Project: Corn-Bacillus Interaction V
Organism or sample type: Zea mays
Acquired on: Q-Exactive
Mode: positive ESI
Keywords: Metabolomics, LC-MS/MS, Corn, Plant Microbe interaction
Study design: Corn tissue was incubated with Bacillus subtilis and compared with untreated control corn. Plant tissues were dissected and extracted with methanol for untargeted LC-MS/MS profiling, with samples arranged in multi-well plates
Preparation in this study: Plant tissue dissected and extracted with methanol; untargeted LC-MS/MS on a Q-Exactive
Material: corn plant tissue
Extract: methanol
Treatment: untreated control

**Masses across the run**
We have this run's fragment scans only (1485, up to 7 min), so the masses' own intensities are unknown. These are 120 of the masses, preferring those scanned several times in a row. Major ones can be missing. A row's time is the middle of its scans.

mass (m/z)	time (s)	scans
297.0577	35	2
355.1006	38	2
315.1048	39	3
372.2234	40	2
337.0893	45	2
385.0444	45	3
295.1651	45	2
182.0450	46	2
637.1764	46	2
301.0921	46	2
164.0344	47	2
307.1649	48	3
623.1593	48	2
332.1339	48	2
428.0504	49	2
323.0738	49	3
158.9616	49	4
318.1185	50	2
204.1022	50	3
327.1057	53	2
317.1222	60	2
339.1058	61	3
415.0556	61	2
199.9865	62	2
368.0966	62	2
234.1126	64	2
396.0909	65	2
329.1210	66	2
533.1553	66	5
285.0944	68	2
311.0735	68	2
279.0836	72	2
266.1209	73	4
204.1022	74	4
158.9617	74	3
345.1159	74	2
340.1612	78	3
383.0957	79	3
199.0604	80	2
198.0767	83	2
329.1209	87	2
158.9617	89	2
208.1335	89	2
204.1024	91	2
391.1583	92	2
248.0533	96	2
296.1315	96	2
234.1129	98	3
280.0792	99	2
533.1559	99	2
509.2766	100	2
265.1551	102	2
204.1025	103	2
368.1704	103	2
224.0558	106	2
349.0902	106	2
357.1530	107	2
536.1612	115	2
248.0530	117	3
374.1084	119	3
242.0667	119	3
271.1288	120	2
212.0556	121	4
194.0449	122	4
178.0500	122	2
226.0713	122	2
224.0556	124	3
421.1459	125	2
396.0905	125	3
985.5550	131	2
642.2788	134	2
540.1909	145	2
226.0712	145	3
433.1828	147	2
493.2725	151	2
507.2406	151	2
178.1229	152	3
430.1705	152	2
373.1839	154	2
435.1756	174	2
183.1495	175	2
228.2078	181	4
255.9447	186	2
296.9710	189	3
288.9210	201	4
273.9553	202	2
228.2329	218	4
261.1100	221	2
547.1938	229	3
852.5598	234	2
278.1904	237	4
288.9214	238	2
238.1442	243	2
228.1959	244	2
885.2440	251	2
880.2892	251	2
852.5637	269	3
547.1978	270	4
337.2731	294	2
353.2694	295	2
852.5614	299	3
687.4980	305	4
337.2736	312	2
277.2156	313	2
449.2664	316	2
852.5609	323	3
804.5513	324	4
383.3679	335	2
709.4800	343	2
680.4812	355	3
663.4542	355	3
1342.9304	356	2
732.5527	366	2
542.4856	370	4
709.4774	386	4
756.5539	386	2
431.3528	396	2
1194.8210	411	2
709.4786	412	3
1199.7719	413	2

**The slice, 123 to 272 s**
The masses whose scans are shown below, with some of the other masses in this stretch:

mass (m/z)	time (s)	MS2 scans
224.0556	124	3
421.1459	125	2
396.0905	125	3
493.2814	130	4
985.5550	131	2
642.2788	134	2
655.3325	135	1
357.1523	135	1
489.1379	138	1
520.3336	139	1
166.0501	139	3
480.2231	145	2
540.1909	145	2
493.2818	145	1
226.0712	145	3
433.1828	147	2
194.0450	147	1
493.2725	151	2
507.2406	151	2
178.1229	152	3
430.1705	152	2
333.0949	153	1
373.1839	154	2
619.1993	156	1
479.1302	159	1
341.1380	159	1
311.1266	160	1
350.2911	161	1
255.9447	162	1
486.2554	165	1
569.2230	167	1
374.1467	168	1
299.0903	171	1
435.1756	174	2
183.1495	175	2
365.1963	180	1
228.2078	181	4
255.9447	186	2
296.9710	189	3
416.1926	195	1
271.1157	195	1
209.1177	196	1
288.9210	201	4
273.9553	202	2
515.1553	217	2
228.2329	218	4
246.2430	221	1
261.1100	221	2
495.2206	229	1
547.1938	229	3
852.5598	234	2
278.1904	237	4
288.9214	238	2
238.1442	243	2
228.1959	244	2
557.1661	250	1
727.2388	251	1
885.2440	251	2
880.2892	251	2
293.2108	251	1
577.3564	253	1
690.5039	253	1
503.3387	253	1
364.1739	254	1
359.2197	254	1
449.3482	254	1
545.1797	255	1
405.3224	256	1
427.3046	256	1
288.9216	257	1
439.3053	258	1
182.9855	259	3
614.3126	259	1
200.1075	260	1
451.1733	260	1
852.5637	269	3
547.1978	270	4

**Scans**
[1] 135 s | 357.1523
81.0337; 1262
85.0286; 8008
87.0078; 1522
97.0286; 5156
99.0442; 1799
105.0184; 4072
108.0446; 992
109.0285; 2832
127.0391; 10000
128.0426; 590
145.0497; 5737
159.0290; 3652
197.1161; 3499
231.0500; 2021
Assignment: Ion C15H26NaO8+, likely [M+Na]+ of C15H26O8; structure open. A better scan would help confirm this. Estimated probability 0.84.
Peak formulas, by exact mass: 81.0337 C5H5O+; 85.0286 C4H5O2+; 87.0078 C3H3O3+; 97.0286 C5H5O2+; 99.0442 C5H7O2+; 105.0184 C3H5O4+; 109.0285 C6H5O2+; 127.0391 C6H7O3+; 145.0497 C6H9O4+; 159.0290 C6H7O5+ loss of C9H19NaO3; 231.0500 C9H11O7+

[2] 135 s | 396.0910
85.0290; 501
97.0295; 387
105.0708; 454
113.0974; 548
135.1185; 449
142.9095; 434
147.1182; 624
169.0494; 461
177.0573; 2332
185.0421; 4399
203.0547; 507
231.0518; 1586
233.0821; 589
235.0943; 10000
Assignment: Tentatively DIMBOA + O-Hex, COc1ccc2c(c1)OC(OC1OC(CO)C(O)C(O)C1O)C(=O)N2O or a related isomer (C15H19NO10, [M+Na]+). A better scan would help confirm this. Estimated probability 0.64.
Peak formulas, by exact mass: 85.0290 C4H5O2+; 105.0708 C8H9+; 169.0494 C8H9O4+; 177.0573 C13H7N+•; 185.0421 C6H10NaO5+; 203.0547 C8H11O6+ loss of C7H8NNaO4; 231.0518 C12H9NO4+•; 235.0943 C11H16NaO4+ loss of C4H3NO6

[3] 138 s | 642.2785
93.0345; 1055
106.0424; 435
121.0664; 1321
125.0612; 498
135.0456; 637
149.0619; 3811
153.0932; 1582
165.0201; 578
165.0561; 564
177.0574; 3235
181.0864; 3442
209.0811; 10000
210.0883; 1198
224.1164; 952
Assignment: Tentative composition C30H44NO14+. A better scan would help confirm this. Estimated probability 0.88.
Peak formulas, by exact mass: 93.0345 C6H5O+; 177.0574 C13H7N+•; 181.0864 C10H13O3+; 209.0811 C11H13O4+; 210.0883 C11H14O4+•

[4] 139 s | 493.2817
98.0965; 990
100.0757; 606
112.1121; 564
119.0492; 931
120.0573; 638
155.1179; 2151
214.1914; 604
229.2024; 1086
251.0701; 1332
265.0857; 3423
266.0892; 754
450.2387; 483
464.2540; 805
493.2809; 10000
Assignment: Tentatively O=C1C2c3cc(ccc3OC2c2ccc(O)cc2)C2CC(O)=NCCCN1CCCCNCCCN2 or a related isomer (C28H36N4O4, [M+H]+). Estimated probability 0.52.
Structure candidates for C28H36N4O4 [M+H]+, most likely first: O=C1C2c3cc(ccc3OC2c2ccc(O)cc2)C2CC(O)=NCCCN1CCCCNCCCN2, p=0.35; O=C1CC2NCCCNCCCCN(CCCN1)C(=O)C=Cc1ccc(O)c(c1)Oc1ccc2cc1, p=0.12; O=C1CC2NCCCNCCCCN(CCCN1)C(=O)C1c3c(cccc32)OC1c1ccc(O)cc1, p=0.11; O=C1CC2NCCCCNCCCN(CCCN1)C(=O)C1c3cc2ccc3OC1c1ccc(O)cc1, p=0.06; other, p=0.36
Peak formulas, by exact mass: 98.0965 C6H12N+; 100.0757 C5H10NO+; 112.1121 C7H14N+; 119.0492 C8H7O+; 120.0573 C8H8O+•; 155.1179 C8H15N2O+; 214.1914 C11H24N3O+; 229.2024 C11H25N4O+; 251.0701 C16H11O3+; 265.0857 C17H13O3+; 450.2387 C26H32N3O4+ loss of C2H5N; 464.2540 C27H34N3O4+ loss of CH3N; 493.2809 C28H37N4O4+ (precursor)

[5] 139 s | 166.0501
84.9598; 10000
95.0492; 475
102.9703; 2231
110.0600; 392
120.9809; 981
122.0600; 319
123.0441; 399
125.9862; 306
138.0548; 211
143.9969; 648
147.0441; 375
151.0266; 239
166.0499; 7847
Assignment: Ion formula C8H8NO3+; adduct and structure open. Possibly formed in the source. Some main peaks are unassigned, so the spectrum may be mixed.

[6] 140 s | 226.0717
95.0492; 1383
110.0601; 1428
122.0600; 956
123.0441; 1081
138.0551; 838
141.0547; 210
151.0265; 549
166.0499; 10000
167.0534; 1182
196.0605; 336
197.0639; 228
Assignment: [M+H]+ of C10H11NO5; best candidate, uncertain: HDMBOA, COc1ccc2c(c1)OC(O)C(=O)N2OC. Estimated probability 0.66.
Structure candidates for C10H11NO5 [M+H]+, most likely first: HDMBOA, COc1ccc2c(c1)OC(O)C(=O)N2OC, p=0.66; 4-hydroxy-2,7-dimethoxy-1,4-benzoxazin-3-one, COc1ccc2c(c1)OC(OC)C(=O)N2O, p=0.04; COC(=O)C(=O)Nc1cc(OC)ccc1O (in silico), p=0.03; other, p=0.27
Peak formulas, by exact mass: 95.0492 C6H7O+ loss of C4H5NO4; 110.0601 C6H8NO+ loss of C4H4O4; 122.0600 C7H8NO+ loss of C3H4O4; 123.0441 C7H7O2+ loss of C3H5NO3; 138.0551 C7H8NO2+ loss of C3H4O3; 166.0499 C8H8NO3+ loss of C2H4O2

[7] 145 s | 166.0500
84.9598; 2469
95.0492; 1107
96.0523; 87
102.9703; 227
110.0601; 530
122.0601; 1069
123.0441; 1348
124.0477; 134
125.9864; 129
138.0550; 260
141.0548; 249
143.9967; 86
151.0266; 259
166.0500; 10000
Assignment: Ion formula C8H8NO3+; adduct and structure open. Possibly formed in the source. Estimated probability 1.00.
Peak formulas, by exact mass: 95.0492 C6H7O+ loss of C2HNO2; 110.0601 C6H8NO+ loss of C2O2; 122.0601 C7H8NO+ loss of CO2; 123.0441 C7H7O2+ loss of HNCO; 138.0550 C7H8NO2+ loss of CO; 151.0266 C7H5NO3+•; 166.0500 C8H8NO3+ (precursor)

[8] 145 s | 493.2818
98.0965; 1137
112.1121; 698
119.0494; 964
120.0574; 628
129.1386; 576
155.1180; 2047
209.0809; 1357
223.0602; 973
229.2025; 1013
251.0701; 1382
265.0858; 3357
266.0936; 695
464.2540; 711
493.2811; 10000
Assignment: Tentatively O=C1C2c3cc(ccc3OC2c2ccc(O)cc2)C2CC(O)=NCCCN1CCCCNCCCN2 or a related isomer (C28H36N4O4, [M+H]+). Estimated probability 0.51.
Structure candidates for C28H36N4O4 [M+H]+, most likely first: O=C1C2c3cc(ccc3OC2c2ccc(O)cc2)C2CC(O)=NCCCN1CCCCNCCCN2, p=0.38; O=C1CC2NCCCNCCCCN(CCCN1)C(=O)C=Cc1ccc(O)c(c1)Oc1ccc2cc1, p=0.12; O=C1CC2NCCCNCCCCN(CCCN1)C(=O)C1c3c(cccc32)OC1c1ccc(O)cc1, p=0.06; other, p=0.44
Peak formulas, by exact mass: 98.0965 C6H12N+; 112.1121 C7H14N+; 119.0494 C8H7O+; 120.0574 C8H8O+•; 129.1386 C7H17N2+; 155.1180 C8H15N2O+; 209.0809 C11H13O4+; 229.2025 C11H25N4O+; 251.0701 C16H11O3+; 265.0858 C17H13O3+; 464.2540 C27H34N3O4+ loss of CH3N; 493.2811 C28H37N4O4+ (precursor)

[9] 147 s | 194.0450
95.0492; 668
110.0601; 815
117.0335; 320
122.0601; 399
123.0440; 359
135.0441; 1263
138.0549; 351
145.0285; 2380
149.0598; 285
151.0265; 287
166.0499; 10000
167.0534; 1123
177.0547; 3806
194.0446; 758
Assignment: Ion formula C9H8NO4+; adduct and structure open. Estimated probability 1.00.
Peak formulas, by exact mass: 95.0492 C6H7O+ loss of C3HNO3; 110.0601 C6H8NO+ loss of C3O3; 135.0441 C8H7O2+ loss of CHNO2; 166.0499 C8H8NO3+ loss of CO; 194.0446 C9H8NO4+ (precursor)

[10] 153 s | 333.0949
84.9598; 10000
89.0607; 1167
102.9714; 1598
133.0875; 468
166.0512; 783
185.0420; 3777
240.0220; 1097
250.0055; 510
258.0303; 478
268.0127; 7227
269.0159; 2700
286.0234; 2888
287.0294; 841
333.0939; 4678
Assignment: Tentative composition C15H18NaO7+. This ion alone may not settle the call. Some main peaks are unassigned, so the spectrum may be mixed.

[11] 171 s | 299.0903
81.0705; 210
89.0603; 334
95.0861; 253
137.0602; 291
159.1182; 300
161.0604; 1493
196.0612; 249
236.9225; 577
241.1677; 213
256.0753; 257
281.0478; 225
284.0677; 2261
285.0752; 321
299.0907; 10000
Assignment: By mass alone: 137.0602 C8H9O2+, 95.0861 C7H11+, 89.0603 C4H9O2+, 81.0705 C6H9+. No confident formula. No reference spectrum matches.

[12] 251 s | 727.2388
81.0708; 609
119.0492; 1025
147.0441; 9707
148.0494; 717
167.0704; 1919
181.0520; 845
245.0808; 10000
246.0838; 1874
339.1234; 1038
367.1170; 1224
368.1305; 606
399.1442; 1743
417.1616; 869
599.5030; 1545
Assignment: Ion C40H39O13+, likely [M+H]+ of C40H38O13; structure open. Estimated probability 0.74.
Structure candidates for C40H38O13 [M+H]+, most likely first: COc1cc(C2OC(c3cc(OC)c(O)c(OC)c3)C(COC(=O)C=Cc3ccc(O)cc3)C2COC(=O)C=Cc2ccc(O)cc2)cc(C=O)c1O, p=0.10; other, p=0.90
Peak formulas, by exact mass: 81.0708 C6H9+; 119.0492 C8H7O+; 147.0441 C9H7O2+; 167.0704 C9H11O3+; 245.0808 C14H13O4+; 339.1234 C20H19O5+; 367.1170 C21H19O6+; 399.1442 C22H23O7+

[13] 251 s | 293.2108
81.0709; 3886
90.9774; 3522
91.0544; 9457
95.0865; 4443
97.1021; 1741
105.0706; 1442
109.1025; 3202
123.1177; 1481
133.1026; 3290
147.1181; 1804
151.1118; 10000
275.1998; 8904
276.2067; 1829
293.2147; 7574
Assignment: Ion formula C18H29O3+; adduct and structure open. A better scan would help confirm this. Estimated probability 0.95.
Peak formulas, by exact mass: 81.0709 C6H9+; 91.0544 C7H7+; 95.0865 C7H11+ loss of C11H18O3; 97.1021 C7H13+ loss of C11H16O3; 105.0706 C8H9+ loss of C10H20O3; 123.1177 C9H15+ loss of C9H14O3; 151.1118 C10H15O+ loss of C8H14O2; 275.1998 C18H27O2+ loss of H2O; 293.2147 C18H29O3+ (precursor)

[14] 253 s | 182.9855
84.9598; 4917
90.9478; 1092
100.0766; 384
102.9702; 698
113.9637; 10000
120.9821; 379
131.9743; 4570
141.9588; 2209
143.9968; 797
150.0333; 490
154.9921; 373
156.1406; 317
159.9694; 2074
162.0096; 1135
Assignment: Likely inorganic or metal-containing ion. Estimated probability 0.80.

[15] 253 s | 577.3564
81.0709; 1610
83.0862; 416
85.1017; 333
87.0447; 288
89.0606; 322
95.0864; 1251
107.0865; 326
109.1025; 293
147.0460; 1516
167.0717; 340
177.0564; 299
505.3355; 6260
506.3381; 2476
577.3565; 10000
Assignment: Tentative composition C27H54NaO11+. A better scan would help confirm this. Estimated probability 0.73.
Structure candidates for C27H54O11 [M+Na]+, most likely first: CCCCCCCCOCCOCCOCCOCCOCCOCCOCCOCCOCCC(=O)O, p=0.32; other, p=0.68
Peak formulas, by exact mass: 81.0709 C6H9+; 83.0862 C6H11+; 85.1017 C6H13+; 87.0447 C4H7O2+; 89.0606 C4H9O2+; 95.0864 C7H11+; 107.0865 C8H11+; 577.3565 C27H54NaO11+ (precursor)

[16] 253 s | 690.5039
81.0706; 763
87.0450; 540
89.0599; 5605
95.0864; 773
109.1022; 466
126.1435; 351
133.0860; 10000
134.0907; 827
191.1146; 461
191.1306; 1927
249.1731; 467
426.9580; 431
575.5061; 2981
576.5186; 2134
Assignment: Ion C33H72NO13+, likely [M+NH4]+ of C33H68O13; structure open. Estimated probability 0.88.
Peak formulas, by exact mass: 81.0706 C6H9+; 87.0450 C4H7O2+; 89.0599 C4H9O2+; 95.0864 C7H11+; 109.1022 C8H13+; 133.0860 C6H13O3+; 191.1306 C12H17NO+•

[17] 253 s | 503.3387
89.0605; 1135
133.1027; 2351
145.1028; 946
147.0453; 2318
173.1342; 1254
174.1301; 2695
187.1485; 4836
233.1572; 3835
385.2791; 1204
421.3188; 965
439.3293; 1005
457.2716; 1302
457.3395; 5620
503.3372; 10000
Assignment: Ion C30H47O6+, likely [M+H]+ of C30H46O6; structure open.

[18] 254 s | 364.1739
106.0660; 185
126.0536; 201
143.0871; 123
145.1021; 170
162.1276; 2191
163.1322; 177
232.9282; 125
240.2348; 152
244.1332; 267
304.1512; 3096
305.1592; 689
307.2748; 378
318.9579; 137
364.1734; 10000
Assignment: Ion C17H27NNaO6+, likely [M+Na]+ of C17H27NO6; structure open. Estimated probability 0.70.
Peak formulas, by exact mass: 106.0660 C7H8N+; 126.0536 C4H9NNaO2+; 145.1021 C11H13+; 162.1276 C11H16N+; 244.1332 C15H18NO2+; 304.1512 C15H23NNaO4+ loss of C2H4O2; 305.1592 C15H24NNaO4+•; 364.1734 C17H27NNaO6+ (precursor)

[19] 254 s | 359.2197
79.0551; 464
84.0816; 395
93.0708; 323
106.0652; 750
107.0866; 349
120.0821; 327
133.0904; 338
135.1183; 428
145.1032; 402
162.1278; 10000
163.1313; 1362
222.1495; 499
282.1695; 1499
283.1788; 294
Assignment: Appears at about the same time as scan 18, and the two masses fit one molecule, C17H27NO6, as [M+Na]+ there and [M+NH4]+ here. Without that clue: By mass alone: 162.1278 C11H16N+, 106.0652 C7H8N+. No confident formula. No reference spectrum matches.

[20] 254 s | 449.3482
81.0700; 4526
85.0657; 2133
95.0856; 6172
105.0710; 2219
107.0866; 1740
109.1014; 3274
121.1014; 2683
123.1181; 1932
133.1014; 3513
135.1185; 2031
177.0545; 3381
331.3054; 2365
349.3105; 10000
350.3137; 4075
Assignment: By mass alone: 133.1014 C10H13+, 121.1014 C9H13+, 109.1014 C8H13+, 95.0856 C7H11+, 81.0700 C6H9+. Formula candidates: C24H49O7+ 0.27. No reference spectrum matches.

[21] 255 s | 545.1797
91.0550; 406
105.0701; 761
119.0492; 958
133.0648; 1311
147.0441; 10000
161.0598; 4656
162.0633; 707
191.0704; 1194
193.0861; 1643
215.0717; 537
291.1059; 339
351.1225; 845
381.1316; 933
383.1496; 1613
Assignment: Ion C29H30NaO9+, likely [M+Na]+ of C29H30O9; structure open. A better scan would help confirm this. Estimated probability 0.72.
Peak formulas, by exact mass: 91.0550 C7H7+; 105.0701 C8H9+; 119.0492 C8H7O+; 133.0648 C9H9O+; 147.0441 C9H7O2+; 161.0598 C10H9O2+; 191.0704 C11H11O3+; 193.0861 C11H13O3+; 351.1225 C21H19O5+ loss of C8H11NaO4; 381.1316 C20H22NaO6+ loss of C9H8O3; 383.1496 C22H23O6+ loss of C7H7NaO3

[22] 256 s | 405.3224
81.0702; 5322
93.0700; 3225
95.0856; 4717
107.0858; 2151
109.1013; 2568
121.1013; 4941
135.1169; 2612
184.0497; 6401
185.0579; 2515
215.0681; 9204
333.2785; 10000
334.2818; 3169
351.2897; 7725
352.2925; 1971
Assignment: Ion C22H45O6+, likely [M+H]+ of C22H44O6; structure open. Estimated probability 0.88. Class: Fatty Acyls. A better scan would help confirm this.
Structure candidates for C22H44O6 [M+H]+, most likely first: CCCCCCCC(O)C(O)CCC(O)C(O)CCCCCCCCC(=O)O (in silico), p=0.06; 3,5,10,14,15-pentahydroxy-12,16-dimethylicosan-2-one, CCCCC(C)C(O)C(O)CC(C)CC(O)CCCCC(O)CC(O)C(C)=O, p=0.06; 9,10,12,13-tetrahydroxydocosanoic acid, CCCCCCCCCC(O)C(O)CC(O)C(O)CCCCCCCC(=O)O, p=0.05; other, p=0.83
Peak formulas, by exact mass: 81.0702 C6H9+; 93.0700 C7H9+; 95.0856 C7H11+; 107.0858 C8H11+; 109.1013 C8H13+; 121.1013 C9H13+; 135.1169 C10H15+; 333.2785 C22H37O2+; 351.2897 C22H39O3+ loss of 3 H2O

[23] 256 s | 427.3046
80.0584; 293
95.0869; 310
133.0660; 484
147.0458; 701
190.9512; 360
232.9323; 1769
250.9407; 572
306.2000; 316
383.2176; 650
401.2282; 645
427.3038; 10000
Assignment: Comes out with scan 22, and the two masses fit one molecule, C22H44O6, as [M+H]+ there and [M+Na]+ here. So this ion is probably C22H44NaO6+.

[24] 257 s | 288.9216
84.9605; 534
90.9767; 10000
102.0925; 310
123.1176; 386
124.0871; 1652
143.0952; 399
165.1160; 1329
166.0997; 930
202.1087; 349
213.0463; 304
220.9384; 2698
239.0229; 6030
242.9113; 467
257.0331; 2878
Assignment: Likely inorganic or metal-containing ion. A better scan would help confirm this. Estimated probability 0.78.

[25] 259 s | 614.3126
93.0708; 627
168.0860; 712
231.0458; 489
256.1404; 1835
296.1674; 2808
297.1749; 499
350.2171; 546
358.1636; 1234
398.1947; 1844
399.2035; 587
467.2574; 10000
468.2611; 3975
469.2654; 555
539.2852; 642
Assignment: Ion C29H48N3O9S+, likely [M+H]+ of C29H47N3O9S; structure open. Estimated probability 0.75. Class: Carboxylic acids and derivatives. This ion alone may not settle the call.
Peak formulas, by exact mass: 93.0708 C7H9+; 168.0860 C5H14NO5+; 231.0458 C4H11N2O9+; 296.1674 C16H26NO2S+; 350.2171 C16H32NO7+; 358.1636 C12H28N3O7S+; 398.1947 C15H32N3O7S+; 467.2574 C24H39N2O5S+ loss of C5H9NO4

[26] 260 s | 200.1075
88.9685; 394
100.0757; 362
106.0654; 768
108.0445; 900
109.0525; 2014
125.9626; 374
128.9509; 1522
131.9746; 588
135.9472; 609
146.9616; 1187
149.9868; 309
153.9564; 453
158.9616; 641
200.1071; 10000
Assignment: Ion formula C13H14NO+; adduct and structure open. A better scan would help confirm this.

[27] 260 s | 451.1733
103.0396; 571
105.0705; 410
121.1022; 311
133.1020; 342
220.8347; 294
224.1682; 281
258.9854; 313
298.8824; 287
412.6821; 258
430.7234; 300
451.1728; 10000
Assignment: Tentative composition C24H28NaO7+. A better scan would help confirm this. Estimated probability 0.89.
Peak formulas, by exact mass: 103.0396 C4H7O3+; 105.0705 C8H9+; 121.1022 C9H13+; 133.1020 C10H13+; 451.1728 C24H28NaO7+ (precursor)

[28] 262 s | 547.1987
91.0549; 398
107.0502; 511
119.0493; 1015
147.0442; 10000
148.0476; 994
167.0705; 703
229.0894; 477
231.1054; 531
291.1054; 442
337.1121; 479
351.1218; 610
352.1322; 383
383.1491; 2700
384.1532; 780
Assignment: Ion C31H31O9+, likely [M+H]+ of C31H30O9; structure open. Estimated probability 0.75.
Peak formulas, by exact mass: 119.0493 C8H7O+; 147.0442 C9H7O2+; 167.0705 C9H11O3+; 351.1218 C21H19O5+ loss of C10H12O4; 383.1491 C22H23O6+ loss of C9H8O3

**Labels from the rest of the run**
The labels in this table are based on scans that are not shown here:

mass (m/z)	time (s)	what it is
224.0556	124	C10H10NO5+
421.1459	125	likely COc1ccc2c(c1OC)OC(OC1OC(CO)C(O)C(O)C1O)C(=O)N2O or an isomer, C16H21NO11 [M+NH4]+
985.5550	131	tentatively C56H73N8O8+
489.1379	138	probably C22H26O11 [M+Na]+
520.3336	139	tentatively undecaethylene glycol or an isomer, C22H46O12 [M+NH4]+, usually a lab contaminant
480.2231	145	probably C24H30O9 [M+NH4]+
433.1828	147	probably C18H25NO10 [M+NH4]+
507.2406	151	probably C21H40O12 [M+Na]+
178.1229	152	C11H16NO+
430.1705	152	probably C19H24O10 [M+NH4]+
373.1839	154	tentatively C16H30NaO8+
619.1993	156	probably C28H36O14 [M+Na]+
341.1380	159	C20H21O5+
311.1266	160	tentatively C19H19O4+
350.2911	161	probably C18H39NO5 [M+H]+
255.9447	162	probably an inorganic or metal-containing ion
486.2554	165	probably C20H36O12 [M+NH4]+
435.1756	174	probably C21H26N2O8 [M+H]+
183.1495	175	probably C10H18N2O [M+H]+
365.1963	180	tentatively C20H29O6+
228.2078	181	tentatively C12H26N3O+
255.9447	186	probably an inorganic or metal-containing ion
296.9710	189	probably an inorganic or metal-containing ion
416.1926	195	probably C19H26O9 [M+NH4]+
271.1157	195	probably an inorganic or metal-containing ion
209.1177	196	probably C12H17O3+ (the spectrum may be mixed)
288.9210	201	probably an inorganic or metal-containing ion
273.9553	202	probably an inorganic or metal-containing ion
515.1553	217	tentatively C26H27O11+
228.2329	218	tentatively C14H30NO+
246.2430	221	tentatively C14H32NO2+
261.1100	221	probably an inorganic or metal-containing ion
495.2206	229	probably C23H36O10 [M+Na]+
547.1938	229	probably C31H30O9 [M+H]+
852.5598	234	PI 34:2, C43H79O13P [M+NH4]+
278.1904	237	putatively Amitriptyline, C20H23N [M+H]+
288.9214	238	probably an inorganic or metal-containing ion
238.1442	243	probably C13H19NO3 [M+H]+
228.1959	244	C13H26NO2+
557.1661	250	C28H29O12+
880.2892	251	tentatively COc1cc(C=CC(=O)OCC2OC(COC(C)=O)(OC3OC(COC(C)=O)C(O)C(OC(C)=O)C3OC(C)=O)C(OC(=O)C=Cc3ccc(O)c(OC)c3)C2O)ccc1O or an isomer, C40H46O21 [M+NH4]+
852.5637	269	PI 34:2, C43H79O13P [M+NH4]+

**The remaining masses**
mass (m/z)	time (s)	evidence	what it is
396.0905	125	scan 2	tentatively DIMBOA + O-Hex or an isomer, C15H19NO10 [M+Na]+
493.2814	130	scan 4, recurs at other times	tentatively O=C1C2c3cc(ccc3OC2c2ccc(O)cc2)C2CC(O)=NCCCN1CCCCNCCCN2 or an isomer, C28H36N4O4 [M+H]+ (perhaps background, or a peak's tail)
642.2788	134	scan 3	tentatively C30H44NO14+
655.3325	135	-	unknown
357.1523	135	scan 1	probably C15H26O8 [M+Na]+
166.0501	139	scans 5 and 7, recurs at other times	probably C8H8NO3+ (the spectrum may be mixed) (perhaps background, or a peak's tail)
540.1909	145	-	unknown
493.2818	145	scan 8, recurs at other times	tentatively O=C1C2c3cc(ccc3OC2c2ccc(O)cc2)C2CC(O)=NCCCN1CCCCNCCCN2 or an isomer, C28H36N4O4 [M+H]+ (perhaps background, or a peak's tail)
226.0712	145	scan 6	tentatively HDMBOA, C10H11NO5 [M+H]+
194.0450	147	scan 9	C9H8NO4+
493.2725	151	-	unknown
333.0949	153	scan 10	tentatively C15H18NaO7+ (the spectrum may be mixed)
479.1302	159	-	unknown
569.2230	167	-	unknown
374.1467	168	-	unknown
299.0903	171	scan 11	unknown
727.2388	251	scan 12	probably C40H38O13 [M+H]+
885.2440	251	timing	probably [M+Na]+ of the molecule that gives 880.2892 (C40H46O21)
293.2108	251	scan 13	probably C18H29O3+
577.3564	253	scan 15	tentatively C27H54NaO11+
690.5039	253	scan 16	probably C33H68O13 [M+NH4]+
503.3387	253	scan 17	probably C30H46O6 [M+H]+
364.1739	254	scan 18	probably C17H27NO6 [M+Na]+
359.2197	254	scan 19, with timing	probably [M+NH4]+ of the molecule that gives 364.1739 (C17H27NO6)
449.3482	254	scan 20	unknown
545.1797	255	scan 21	probably C29H30O9 [M+Na]+
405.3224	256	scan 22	probably C22H44O6 [M+H]+
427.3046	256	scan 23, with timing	probably [M+Na]+ of the molecule that gives 405.3224 (C22H44O6)
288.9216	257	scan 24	probably an inorganic or metal-containing ion
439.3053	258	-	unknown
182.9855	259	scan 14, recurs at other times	probably an inorganic or metal-containing ion (perhaps background, or a peak's tail)
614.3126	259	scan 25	probably C29H47N3O9S [M+H]+
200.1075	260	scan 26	probably C13H14NO+
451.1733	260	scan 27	tentatively C24H28NaO7+
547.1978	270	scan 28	probably C31H30O9 [M+H]+

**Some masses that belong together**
- At 251 s, 2 masses probably come from one molecule, tentatively COc1cc(C=CC(=O)OCC2OC(COC(C)=O)(OC3OC(COC(C)=O)C(O)C(OC(C)=O)C3OC(C)=O)C(OC(=O)C=Cc3ccc(O)c(OC)c3)C2O)ccc1O or an isomer (C40H46O21): 880.2892 [M+NH4]+ and 885.2440 [M+Na]+.
- At 254 s, 2 masses probably come from one molecule, C17H27NO6: 364.1739 [M+Na]+ and 359.2197 [M+NH4]+.
- At 256 s, 2 masses probably come from one molecule, C22H44O6: 405.3224 [M+H]+ and 427.3046 [M+Na]+.